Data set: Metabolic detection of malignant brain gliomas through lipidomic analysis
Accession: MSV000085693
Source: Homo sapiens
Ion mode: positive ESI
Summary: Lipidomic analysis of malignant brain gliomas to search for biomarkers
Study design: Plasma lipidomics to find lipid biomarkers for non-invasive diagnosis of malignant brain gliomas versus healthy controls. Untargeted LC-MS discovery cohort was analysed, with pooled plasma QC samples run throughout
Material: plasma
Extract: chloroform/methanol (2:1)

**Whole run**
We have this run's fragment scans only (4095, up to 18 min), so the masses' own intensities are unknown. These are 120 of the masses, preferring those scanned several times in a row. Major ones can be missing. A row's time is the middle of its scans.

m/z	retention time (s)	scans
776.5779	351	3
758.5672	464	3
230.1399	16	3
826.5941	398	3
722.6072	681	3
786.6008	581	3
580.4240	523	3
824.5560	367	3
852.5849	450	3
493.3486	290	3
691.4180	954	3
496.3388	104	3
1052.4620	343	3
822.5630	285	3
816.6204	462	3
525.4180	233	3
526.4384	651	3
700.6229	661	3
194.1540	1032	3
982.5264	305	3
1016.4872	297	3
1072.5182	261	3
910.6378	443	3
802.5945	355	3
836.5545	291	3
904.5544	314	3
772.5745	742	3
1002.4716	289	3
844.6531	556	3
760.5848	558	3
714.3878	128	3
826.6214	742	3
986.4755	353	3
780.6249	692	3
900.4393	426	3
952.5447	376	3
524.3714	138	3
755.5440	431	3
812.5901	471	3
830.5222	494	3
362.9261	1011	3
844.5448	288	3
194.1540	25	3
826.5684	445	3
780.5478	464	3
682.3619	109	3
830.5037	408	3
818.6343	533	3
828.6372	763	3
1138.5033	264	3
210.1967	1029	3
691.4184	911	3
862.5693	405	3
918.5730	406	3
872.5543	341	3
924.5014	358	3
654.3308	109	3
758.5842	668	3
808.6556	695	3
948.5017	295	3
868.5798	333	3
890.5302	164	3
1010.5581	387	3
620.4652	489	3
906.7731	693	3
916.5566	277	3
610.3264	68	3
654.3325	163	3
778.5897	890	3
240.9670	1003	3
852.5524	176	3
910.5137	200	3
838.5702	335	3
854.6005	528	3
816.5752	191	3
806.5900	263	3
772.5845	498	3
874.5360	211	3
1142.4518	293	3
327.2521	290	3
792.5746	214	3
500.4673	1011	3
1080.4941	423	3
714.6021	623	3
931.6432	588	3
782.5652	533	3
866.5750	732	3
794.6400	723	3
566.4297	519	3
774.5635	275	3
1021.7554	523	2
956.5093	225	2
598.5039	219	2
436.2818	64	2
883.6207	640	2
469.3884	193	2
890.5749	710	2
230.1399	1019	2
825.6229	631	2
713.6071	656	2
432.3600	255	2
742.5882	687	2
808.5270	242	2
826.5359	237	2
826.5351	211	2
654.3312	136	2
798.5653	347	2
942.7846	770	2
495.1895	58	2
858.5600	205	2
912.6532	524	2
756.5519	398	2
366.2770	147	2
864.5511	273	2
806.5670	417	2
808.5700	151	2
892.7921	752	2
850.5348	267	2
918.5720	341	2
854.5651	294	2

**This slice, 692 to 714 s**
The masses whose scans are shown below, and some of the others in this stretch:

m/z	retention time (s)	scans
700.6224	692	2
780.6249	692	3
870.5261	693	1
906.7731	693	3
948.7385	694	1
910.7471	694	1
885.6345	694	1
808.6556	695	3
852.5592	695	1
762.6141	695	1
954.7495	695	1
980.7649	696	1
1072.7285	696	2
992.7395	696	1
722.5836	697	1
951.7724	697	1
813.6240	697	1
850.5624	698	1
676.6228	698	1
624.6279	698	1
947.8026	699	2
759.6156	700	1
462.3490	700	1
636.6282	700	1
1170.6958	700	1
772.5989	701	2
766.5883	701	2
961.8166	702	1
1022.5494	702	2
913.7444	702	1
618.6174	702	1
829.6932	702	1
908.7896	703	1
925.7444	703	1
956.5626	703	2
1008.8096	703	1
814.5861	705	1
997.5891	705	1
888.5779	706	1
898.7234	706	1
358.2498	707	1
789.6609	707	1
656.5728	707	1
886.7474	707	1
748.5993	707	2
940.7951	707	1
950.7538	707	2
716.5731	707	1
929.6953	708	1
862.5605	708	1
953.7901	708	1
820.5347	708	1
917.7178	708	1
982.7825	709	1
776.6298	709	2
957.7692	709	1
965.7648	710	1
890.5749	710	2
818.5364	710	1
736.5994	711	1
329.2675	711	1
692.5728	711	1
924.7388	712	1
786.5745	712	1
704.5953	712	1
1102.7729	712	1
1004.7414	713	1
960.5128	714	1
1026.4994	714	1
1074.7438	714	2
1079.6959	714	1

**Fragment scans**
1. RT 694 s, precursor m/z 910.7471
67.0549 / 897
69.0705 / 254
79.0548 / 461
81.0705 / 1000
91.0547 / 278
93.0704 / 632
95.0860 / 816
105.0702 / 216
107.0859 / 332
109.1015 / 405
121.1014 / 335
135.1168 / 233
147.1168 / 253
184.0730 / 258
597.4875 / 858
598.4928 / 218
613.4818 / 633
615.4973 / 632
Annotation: Ion formula C57H100NO7+; adduct and structure open. Confidence 0.96. Likely class: Glycerolipids.
Peaks:
m/z 67.0549 C5H7+
m/z 69.0705 C5H9+
m/z 79.0548 C6H7+
m/z 81.0705 C6H9+
m/z 91.0547 C7H7+
m/z 93.0704 C7H9+
m/z 95.0860 C7H11+
m/z 105.0702 C8H9+
m/z 107.0859 C8H11+
m/z 109.1015 C8H13+
m/z 121.1014 C9H13+
m/z 135.1168 C10H15+
m/z 147.1168 C11H15+
m/z 597.4875 C39H65O4+
m/z 613.4818 C39H65O5+
m/z 615.4973 C39H67O5+

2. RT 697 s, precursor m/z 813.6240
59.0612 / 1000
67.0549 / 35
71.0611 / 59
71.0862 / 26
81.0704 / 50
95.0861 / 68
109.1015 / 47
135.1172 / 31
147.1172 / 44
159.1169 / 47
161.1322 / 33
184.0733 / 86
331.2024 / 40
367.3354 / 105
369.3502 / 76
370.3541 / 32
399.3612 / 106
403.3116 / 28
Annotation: Low-mass fragments fit 95.0861 C7H11+, 81.0704 C6H9+, 71.0611 C3H7N2+, 59.0612 C2H7N2+. No confident formula. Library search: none.

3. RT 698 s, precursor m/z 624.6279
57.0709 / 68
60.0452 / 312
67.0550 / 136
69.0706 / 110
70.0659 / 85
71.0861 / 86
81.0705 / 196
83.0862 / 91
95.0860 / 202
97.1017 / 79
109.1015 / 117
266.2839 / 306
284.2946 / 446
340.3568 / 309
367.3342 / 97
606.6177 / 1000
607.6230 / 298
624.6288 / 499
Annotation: Tentative: Cer 40:0;O2 (C40H81NO3, [M+H]+).
Peaks:
m/z 95.0860 C7H11+
m/z 97.1017 C7H13+
m/z 109.1015 C8H13+
m/z 266.2839 C18H36N+
m/z 284.2946 C18H38NO+
m/z 340.3568 C22H46NO+
m/z 606.6177 C40H80NO2+ (loss of H2O)
m/z 624.6288 precursor

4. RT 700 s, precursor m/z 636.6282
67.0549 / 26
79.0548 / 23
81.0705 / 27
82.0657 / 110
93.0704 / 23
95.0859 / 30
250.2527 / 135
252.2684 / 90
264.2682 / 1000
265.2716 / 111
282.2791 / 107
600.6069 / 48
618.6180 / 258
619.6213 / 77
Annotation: Fragments are those of a ceramide. Mass fits Cer 18:1;O2/23:0, C41H81NO3, as [M+H]+. Double-bond positions are not determined.
Peaks:
m/z 82.0657 C5H8N+
m/z 250.2527 C17H32N+
m/z 252.2684 C17H34N+
m/z 264.2682 C18H34N+
m/z 282.2791 C18H36NO+
m/z 600.6069 C41H78NO+ (loss of 2 H2O)
m/z 618.6180 C41H80NO2+ (loss of H2O)

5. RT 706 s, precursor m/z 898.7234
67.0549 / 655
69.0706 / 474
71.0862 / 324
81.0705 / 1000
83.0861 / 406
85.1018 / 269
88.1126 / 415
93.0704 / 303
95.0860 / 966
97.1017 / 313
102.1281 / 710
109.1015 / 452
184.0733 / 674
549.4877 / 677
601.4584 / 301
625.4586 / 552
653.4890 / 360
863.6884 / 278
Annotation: [M+H]+ of PC 44:2, C52H100NO8P (rule-based lipid annotation). Sum composition; the individual chains are not resolved.
Peaks:
m/z 67.0549 C5H7+
m/z 69.0706 C5H9+
m/z 71.0862 C5H11+
m/z 81.0705 C6H9+
m/z 83.0861 C6H11+
m/z 85.1018 C6H13+
m/z 88.1126 C5H14N+
m/z 93.0704 C7H9+
m/z 95.0860 C7H11+
m/z 97.1017 C7H13+
m/z 102.1281 C6H16N+
m/z 109.1015 C8H13+
m/z 549.4877 C35H65O4+
m/z 601.4584 C34H66O6P+
m/z 625.4586 C36H66O6P+
m/z 653.4890 C38H70O6P+
m/z 863.6884 C52H96O7P+ (loss of H2O + NH3)

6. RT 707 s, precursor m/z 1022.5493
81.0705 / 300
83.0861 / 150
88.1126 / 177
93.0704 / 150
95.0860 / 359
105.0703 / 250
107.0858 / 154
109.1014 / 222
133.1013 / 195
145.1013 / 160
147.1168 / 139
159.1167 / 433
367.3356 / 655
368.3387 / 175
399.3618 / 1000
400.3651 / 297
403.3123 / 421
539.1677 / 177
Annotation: Low-mass fragments fit 159.1167 C12H15+, 147.1168 C11H15+, 145.1013 C11H13+, 133.1013 C10H13+, 109.1014 C8H13+, 107.0858 C8H11+, 105.0703 C8H9+, 95.0860 C7H11+, 93.0704 C7H9+, 88.1126 C5H14N+, 83.0861 C6H11+, 81.0705 C6H9+. No confident formula. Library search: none.

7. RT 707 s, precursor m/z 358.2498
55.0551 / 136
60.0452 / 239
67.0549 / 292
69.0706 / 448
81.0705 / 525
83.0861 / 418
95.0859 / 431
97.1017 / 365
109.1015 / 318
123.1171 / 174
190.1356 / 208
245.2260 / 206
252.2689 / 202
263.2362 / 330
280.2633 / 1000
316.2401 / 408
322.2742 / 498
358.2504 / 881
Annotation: Losses from the precursor: HCl to 322.2742, C2H2O to 316.2401. Low-mass fragments fit 123.1171 C9H15+, 109.1015 C8H13+, 97.1017 C7H13+, 95.0859 C7H11+, 83.0861 C6H11+, 81.0705 C6H9+, 69.0706 C5H9+, 67.0549 C5H7+, 60.0452 C2H6NO+, 55.0551 C4H7+. No confident formula. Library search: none.

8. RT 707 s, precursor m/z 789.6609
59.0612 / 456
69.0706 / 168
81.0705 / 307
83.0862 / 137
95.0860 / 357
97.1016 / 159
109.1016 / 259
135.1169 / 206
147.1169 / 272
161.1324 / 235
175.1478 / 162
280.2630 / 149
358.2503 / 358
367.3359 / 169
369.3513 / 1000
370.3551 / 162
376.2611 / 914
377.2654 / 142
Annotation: Low-mass fragments fit 161.1324 C12H17+, 147.1169 C11H15+, 135.1169 C10H15+, 109.1016 C8H13+, 97.1016 C7H13+, 95.0860 C7H11+, 83.0862 C6H11+, 81.0705 C6H9+, 69.0706 C5H9+, 59.0612 C2H7N2+. No confident formula. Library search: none.

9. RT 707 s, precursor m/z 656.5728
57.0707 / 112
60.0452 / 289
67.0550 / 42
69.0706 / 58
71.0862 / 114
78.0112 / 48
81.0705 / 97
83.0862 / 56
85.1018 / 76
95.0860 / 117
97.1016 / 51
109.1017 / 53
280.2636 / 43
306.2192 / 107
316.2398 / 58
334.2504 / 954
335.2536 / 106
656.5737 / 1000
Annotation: Low-mass fragments fit 109.1017 C8H13+, 97.1016 C7H13+, 95.0860 C7H11+, 85.1018 C6H13+, 83.0862 C6H11+, 81.0705 C6H9+, 71.0862 C5H11+, 69.0706 C5H9+, 60.0452 C2H6NO+, 57.0707 C4H9+. Tentative formulas, best first: C39H79NO4P+ 0.20. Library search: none.

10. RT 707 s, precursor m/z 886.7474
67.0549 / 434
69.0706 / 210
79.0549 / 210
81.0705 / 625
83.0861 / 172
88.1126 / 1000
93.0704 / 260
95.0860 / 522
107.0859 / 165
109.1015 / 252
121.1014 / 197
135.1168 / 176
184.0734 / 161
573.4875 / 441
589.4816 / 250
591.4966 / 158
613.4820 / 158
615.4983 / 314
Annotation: Ion formula C55H100NO7+; adduct and structure open. Confidence 0.92.
Peaks:
m/z 67.0549 C5H7+
m/z 69.0706 C5H9+
m/z 79.0549 C6H7+
m/z 81.0705 C6H9+
m/z 83.0861 C6H11+
m/z 93.0704 C7H9+
m/z 95.0860 C7H11+
m/z 107.0859 C8H11+
m/z 109.1015 C8H13+
m/z 121.1014 C9H13+
m/z 135.1168 C10H15+
m/z 573.4875 C37H65O4+
m/z 589.4816 C37H65O5+
m/z 591.4966 C37H67O5+
m/z 613.4820 C39H65O5+
m/z 615.4983 C39H67O5+

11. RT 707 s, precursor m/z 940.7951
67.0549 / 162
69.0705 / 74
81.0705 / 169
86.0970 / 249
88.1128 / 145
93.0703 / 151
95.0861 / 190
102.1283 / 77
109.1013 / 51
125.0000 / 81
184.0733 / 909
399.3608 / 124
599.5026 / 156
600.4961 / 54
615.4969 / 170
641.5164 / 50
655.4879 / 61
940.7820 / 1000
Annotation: Low-mass fragments fit 109.1013 C8H13+, 102.1283 C6H16N+, 95.0861 C7H11+, 93.0703 C7H9+, 88.1128 C5H14N+, 86.0970 C5H12N+, 81.0705 C6H9+, 69.0705 C5H9+, 67.0549 C5H7+. No confident formula. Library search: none.

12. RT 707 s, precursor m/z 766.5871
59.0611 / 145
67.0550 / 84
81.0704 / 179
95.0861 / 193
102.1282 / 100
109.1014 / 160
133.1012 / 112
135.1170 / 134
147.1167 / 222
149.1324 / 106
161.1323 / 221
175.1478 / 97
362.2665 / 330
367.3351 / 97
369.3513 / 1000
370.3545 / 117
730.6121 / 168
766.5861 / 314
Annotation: Losses from the precursor: HCl to 730.6121. Low-mass fragments fit 161.1323 C12H17+, 149.1324 C11H17+, 147.1167 C11H15+, 135.1170 C10H15+, 133.1012 C10H13+, 109.1014 C8H13+, 102.1282 C6H16N+, 95.0861 C7H11+, 81.0704 C6H9+, 67.0550 C5H7+, 59.0611 C2H7N2+. No confident formula. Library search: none.

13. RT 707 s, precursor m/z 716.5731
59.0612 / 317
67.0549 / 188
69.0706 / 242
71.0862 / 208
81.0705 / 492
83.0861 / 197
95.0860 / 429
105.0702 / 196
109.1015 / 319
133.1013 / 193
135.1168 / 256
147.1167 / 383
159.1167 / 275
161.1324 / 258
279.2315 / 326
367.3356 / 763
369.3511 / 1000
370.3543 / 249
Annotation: Low-mass fragments fit 161.1324 C12H17+, 159.1167 C12H15+, 147.1167 C11H15+, 135.1168 C10H15+, 133.1013 C10H13+, 109.1015 C8H13+, 105.0702 C8H9+, 95.0860 C7H11+, 83.0861 C6H11+, 81.0705 C6H9+, 71.0862 C5H11+, 69.0706 C5H9+, 67.0549 C5H7+, 59.0612 C2H7N2+. No confident formula. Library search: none.

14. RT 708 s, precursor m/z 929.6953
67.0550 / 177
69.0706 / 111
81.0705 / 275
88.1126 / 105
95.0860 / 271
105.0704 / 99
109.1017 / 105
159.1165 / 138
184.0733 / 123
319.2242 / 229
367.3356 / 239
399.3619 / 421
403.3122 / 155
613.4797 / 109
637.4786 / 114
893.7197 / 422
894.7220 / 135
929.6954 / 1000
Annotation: Losses from the precursor: HCl to 893.7197. Low-mass fragments fit 109.1017 C8H13+, 105.0704 C8H9+, 95.0860 C7H11+, 88.1126 C5H14N+, 81.0705 C6H9+, 69.0706 C5H9+, 67.0550 C5H7+. No confident formula. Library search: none.

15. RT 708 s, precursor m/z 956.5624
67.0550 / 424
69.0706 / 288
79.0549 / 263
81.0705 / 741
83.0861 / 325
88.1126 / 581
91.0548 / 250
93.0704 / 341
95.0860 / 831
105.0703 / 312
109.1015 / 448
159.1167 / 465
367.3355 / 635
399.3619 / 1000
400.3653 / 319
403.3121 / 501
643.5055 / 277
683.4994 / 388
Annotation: Low-mass fragments fit 159.1167 C12H15+, 109.1015 C8H13+, 105.0703 C8H9+, 95.0860 C7H11+, 93.0704 C7H9+, 91.0548 C7H7+, 88.1126 C5H14N+, 83.0861 C6H11+, 81.0705 C6H9+, 79.0549 C6H7+, 69.0706 C5H9+, 67.0550 C5H7+. Often a marker: 91.0548 (benzyl or tropylium); isomers are possible. No confident formula. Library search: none.

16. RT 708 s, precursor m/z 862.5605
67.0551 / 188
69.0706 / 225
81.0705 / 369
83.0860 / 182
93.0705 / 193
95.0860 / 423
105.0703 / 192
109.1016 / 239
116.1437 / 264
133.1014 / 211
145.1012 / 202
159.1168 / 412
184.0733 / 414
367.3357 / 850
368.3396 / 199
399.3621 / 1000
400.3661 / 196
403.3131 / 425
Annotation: Low-mass fragments fit 159.1168 C12H15+, 145.1012 C11H13+, 133.1014 C10H13+, 116.1437 C7H18N+, 109.1016 C8H13+, 105.0703 C8H9+, 95.0860 C7H11+, 93.0705 C7H9+, 83.0860 C6H11+, 81.0705 C6H9+, 69.0706 C5H9+, 67.0551 C5H7+. No confident formula. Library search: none.

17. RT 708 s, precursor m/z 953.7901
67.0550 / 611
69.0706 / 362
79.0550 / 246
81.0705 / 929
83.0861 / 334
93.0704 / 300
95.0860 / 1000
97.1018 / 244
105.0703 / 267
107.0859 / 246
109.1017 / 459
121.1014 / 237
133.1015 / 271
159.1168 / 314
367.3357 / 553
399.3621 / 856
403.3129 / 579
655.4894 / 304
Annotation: Ion formula probably C59H105N2O7+. Another ion of the same compound would help confirm this. Confidence 0.90.
Peaks:
m/z 67.0550 C5H7+
m/z 69.0706 C5H9+
m/z 79.0550 C6H7+
m/z 81.0705 C6H9+
m/z 83.0861 C6H11+
m/z 93.0704 C7H9+
m/z 95.0860 C7H11+
m/z 97.1018 C7H13+
m/z 105.0703 C8H9+
m/z 107.0859 C8H11+
m/z 109.1017 C8H13+
m/z 121.1014 C9H13+
m/z 133.1015 C10H13+
m/z 159.1168 C12H15+
m/z 367.3357 C27H43+
m/z 403.3129 C28H39N2+

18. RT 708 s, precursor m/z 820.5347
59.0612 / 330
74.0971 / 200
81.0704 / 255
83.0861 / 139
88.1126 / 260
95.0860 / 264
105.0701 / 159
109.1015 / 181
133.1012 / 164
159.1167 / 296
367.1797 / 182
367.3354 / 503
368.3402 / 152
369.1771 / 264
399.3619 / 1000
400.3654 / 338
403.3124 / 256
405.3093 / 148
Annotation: Low-mass fragments fit 159.1167 C12H15+, 133.1012 C10H13+, 109.1015 C8H13+, 105.0701 C8H9+, 95.0860 C7H11+, 88.1126 C5H14N+, 83.0861 C6H11+, 81.0704 C6H9+, 74.0971 C4H12N+, 59.0612 C2H7N2+. No confident formula. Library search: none.

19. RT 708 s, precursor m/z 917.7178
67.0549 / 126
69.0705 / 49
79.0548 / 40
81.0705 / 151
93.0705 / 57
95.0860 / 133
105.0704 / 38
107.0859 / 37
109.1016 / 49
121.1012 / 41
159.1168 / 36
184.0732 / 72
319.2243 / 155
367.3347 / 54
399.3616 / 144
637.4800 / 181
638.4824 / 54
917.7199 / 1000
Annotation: Low-mass fragments fit 159.1168 C12H15+, 121.1012 C9H13+, 109.1016 C8H13+, 107.0859 C8H11+, 105.0704 C8H9+, 95.0860 C7H11+, 93.0705 C7H9+, 81.0705 C6H9+, 79.0548 C6H7+, 69.0705 C5H9+, 67.0549 C5H7+. No confident formula. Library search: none.

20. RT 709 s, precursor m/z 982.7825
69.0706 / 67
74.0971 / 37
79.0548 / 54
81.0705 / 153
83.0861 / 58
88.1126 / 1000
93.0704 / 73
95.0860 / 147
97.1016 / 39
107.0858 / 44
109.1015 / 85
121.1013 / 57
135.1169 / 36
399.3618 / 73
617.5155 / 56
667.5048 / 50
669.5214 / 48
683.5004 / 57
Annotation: Low-mass fragments fit 121.1013 C9H13+, 109.1015 C8H13+, 95.0860 C7H11+, 93.0704 C7H9+, 88.1126 C5H14N+, 83.0861 C6H11+, 81.0705 C6H9+, 79.0548 C6H7+, 69.0706 C5H9+. No confident formula. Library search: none.

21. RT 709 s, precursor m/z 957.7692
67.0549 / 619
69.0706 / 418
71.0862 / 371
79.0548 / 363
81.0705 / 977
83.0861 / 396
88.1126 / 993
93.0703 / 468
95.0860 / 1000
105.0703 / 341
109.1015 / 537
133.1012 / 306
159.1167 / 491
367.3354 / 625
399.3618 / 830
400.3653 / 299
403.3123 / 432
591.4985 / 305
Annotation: Ion formula probably C57H106NaO9+.
Peaks:
m/z 67.0549 C5H7+
m/z 69.0706 C5H9+
m/z 71.0862 C5H11+
m/z 79.0548 C6H7+
m/z 81.0705 C6H9+
m/z 83.0861 C6H11+
m/z 93.0703 C7H9+
m/z 95.0860 C7H11+
m/z 105.0703 C8H9+
m/z 109.1015 C8H13+
m/z 133.1012 C10H13+
m/z 159.1167 C12H15+

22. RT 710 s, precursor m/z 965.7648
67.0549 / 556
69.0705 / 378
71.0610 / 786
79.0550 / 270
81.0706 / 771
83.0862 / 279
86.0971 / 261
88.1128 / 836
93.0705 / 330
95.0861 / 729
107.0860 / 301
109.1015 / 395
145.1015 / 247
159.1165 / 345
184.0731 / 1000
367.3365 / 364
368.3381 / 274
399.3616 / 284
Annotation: Low-mass fragments fit 145.1015 C11H13+, 109.1015 C8H13+, 107.0860 C8H11+, 95.0861 C7H11+, 93.0705 C7H9+, 88.1128 C5H14N+, 86.0971 C5H12N+, 83.0862 C6H11+, 81.0706 C6H9+, 79.0550 C6H7+, 71.0610 C3H7N2+, 69.0705 C5H9+, 67.0549 C5H7+. No confident formula. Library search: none.

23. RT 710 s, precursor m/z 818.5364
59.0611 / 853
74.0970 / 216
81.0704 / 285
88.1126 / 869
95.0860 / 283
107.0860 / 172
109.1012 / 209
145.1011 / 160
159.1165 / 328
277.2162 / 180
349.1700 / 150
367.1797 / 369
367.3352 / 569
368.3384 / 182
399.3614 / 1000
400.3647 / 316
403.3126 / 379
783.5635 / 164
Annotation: Low-mass fragments fit 145.1011 C11H13+, 109.1012 C8H13+, 107.0860 C8H11+, 95.0860 C7H11+, 88.1126 C5H14N+, 81.0704 C6H9+, 74.0970 C4H12N+, 59.0611 C2H7N2+. No confident formula. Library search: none.

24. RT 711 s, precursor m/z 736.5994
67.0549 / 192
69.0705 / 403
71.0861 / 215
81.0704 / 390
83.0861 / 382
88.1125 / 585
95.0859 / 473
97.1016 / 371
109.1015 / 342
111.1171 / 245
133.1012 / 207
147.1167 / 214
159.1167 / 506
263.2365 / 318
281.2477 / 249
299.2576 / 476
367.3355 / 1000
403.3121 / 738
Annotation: Low-mass fragments fit 159.1167 C12H15+, 147.1167 C11H15+, 133.1012 C10H13+, 111.1171 C8H15+, 109.1015 C8H13+, 97.1016 C7H13+, 95.0859 C7H11+, 88.1125 C5H14N+, 83.0861 C6H11+, 81.0704 C6H9+, 71.0861 C5H11+, 69.0705 C5H9+, 67.0549 C5H7+. No confident formula. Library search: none.

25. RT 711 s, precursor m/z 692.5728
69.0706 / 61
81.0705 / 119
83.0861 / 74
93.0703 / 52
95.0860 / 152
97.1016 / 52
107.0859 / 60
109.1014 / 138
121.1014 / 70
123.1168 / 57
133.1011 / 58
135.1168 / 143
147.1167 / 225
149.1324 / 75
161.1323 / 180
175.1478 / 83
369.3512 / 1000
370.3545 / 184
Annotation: Low-mass fragments fit 161.1323 C12H17+, 149.1324 C11H17+, 147.1167 C11H15+, 135.1168 C10H15+, 133.1011 C10H13+, 123.1168 C9H15+, 121.1014 C9H13+, 109.1014 C8H13+, 107.0859 C8H11+, 97.1016 C7H13+, 95.0860 C7H11+, 93.0703 C7H9+, 83.0861 C6H11+, 81.0705 C6H9+, 69.0706 C5H9+. No confident formula. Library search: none.

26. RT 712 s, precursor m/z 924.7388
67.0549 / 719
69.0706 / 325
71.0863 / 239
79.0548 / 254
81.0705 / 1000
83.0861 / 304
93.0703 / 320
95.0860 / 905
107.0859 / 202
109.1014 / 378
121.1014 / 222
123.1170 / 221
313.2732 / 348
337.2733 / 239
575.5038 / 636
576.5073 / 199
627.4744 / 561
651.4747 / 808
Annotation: Ion formula probably C56H100NaO8+.

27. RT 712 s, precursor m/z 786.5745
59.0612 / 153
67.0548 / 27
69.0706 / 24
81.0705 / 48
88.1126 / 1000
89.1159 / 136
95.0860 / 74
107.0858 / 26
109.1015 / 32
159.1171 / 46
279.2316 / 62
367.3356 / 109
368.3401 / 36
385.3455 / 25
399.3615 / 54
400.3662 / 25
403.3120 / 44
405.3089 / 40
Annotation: Low-mass fragments fit 95.0860 C7H11+, 88.1126 C5H14N+, 59.0612 C2H7N2+. No confident formula. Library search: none.

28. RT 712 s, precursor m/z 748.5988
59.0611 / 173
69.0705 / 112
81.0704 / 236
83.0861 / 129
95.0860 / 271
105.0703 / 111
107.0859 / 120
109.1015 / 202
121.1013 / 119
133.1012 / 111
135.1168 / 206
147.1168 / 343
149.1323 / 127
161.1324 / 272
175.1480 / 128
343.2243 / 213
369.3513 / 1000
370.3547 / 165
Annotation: Low-mass fragments fit 161.1324 C12H17+, 149.1323 C11H17+, 147.1168 C11H15+, 135.1168 C10H15+, 133.1012 C10H13+, 121.1013 C9H13+, 109.1015 C8H13+, 107.0859 C8H11+, 105.0703 C8H9+, 95.0860 C7H11+, 83.0861 C6H11+, 81.0704 C6H9+, 69.0705 C5H9+, 59.0611 C2H7N2+. No confident formula. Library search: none.

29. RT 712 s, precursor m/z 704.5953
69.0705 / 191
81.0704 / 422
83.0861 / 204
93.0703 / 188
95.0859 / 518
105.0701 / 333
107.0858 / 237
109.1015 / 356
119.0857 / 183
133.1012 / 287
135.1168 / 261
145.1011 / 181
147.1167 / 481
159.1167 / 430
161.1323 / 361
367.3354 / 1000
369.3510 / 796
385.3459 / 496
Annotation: Ion formula probably C45H79NNaO3+. Another ion of the same compound would help confirm this. Confidence 0.78.
Peaks:
m/z 69.0705 C5H9+
m/z 81.0704 C6H9+
m/z 83.0861 C6H11+
m/z 93.0703 C7H9+
m/z 95.0859 C7H11+
m/z 105.0701 C8H9+
m/z 107.0858 C8H11+
m/z 109.1015 C8H13+
m/z 119.0857 C9H11+
m/z 133.1012 C10H13+
m/z 135.1168 C10H15+
m/z 145.1011 C11H13+
m/z 147.1167 C11H15+
m/z 159.1167 C12H15+
m/z 161.1323 C12H17+

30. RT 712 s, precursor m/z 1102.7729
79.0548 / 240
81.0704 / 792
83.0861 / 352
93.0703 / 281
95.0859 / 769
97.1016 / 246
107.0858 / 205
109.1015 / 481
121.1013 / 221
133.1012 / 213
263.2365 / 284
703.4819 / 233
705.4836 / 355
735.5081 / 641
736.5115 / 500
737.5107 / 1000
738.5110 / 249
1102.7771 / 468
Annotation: Low-mass fragments fit 133.1012 C10H13+, 121.1013 C9H13+, 109.1015 C8H13+, 107.0858 C8H11+, 97.1016 C7H13+, 95.0859 C7H11+, 93.0703 C7H9+, 83.0861 C6H11+, 81.0704 C6H9+, 79.0548 C6H7+. No confident formula. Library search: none.

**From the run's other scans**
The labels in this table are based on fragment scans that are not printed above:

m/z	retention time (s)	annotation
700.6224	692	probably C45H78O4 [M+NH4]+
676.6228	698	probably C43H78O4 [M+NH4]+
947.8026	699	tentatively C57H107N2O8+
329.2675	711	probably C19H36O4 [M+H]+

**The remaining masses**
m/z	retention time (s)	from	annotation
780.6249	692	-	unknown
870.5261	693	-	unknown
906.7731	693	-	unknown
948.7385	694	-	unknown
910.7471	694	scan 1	C57H100NO7+
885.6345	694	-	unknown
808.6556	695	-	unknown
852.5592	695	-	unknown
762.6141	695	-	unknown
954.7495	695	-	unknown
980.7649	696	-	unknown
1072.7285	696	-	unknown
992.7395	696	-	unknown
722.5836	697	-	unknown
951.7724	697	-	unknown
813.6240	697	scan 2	unknown
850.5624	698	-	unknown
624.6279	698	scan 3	tentatively Cer 40:0;O2 or an isomer, C40H81NO3 [M+H]+
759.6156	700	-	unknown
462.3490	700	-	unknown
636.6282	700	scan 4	Cer 18:1;O2/23:0, C41H81NO3 [M+H]+
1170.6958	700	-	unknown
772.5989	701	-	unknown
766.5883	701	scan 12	unknown
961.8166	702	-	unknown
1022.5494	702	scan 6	unknown
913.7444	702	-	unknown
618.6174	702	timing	probably [M+H-H2O]+ of the molecule that gives 636.6282 (Cer 18:1;O2/23:0)
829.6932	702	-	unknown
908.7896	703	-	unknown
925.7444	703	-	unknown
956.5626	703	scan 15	unknown
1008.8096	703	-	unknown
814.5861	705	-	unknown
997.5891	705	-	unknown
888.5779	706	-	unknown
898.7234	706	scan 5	PC 44:2, C52H100NO8P [M+H]+
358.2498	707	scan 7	unknown
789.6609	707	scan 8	unknown
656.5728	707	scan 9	unknown
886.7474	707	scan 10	C55H100NO7+
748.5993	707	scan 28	unknown
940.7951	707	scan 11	unknown
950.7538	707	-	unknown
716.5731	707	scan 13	unknown
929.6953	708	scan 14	unknown
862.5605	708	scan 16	unknown
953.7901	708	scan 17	tentatively C59H105N2O7+
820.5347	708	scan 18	unknown
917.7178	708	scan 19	unknown
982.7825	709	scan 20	unknown
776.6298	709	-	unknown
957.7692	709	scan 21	tentatively C57H106NaO9+
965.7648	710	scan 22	unknown
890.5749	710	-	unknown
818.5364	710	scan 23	unknown
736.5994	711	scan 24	unknown
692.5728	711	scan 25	unknown
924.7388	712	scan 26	perhaps an isotope peak of C56H100NaO8+
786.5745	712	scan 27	unknown
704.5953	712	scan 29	tentatively C45H79NNaO3+
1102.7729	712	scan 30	unknown
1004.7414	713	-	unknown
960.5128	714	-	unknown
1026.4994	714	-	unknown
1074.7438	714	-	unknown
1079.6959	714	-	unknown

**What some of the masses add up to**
- At 700 s, 2 masses probably come from one molecule, Cer 18:1;O2/23:0 (C41H81NO3): 636.6282 [M+H]+ and 618.6174 [M+H-H2O]+.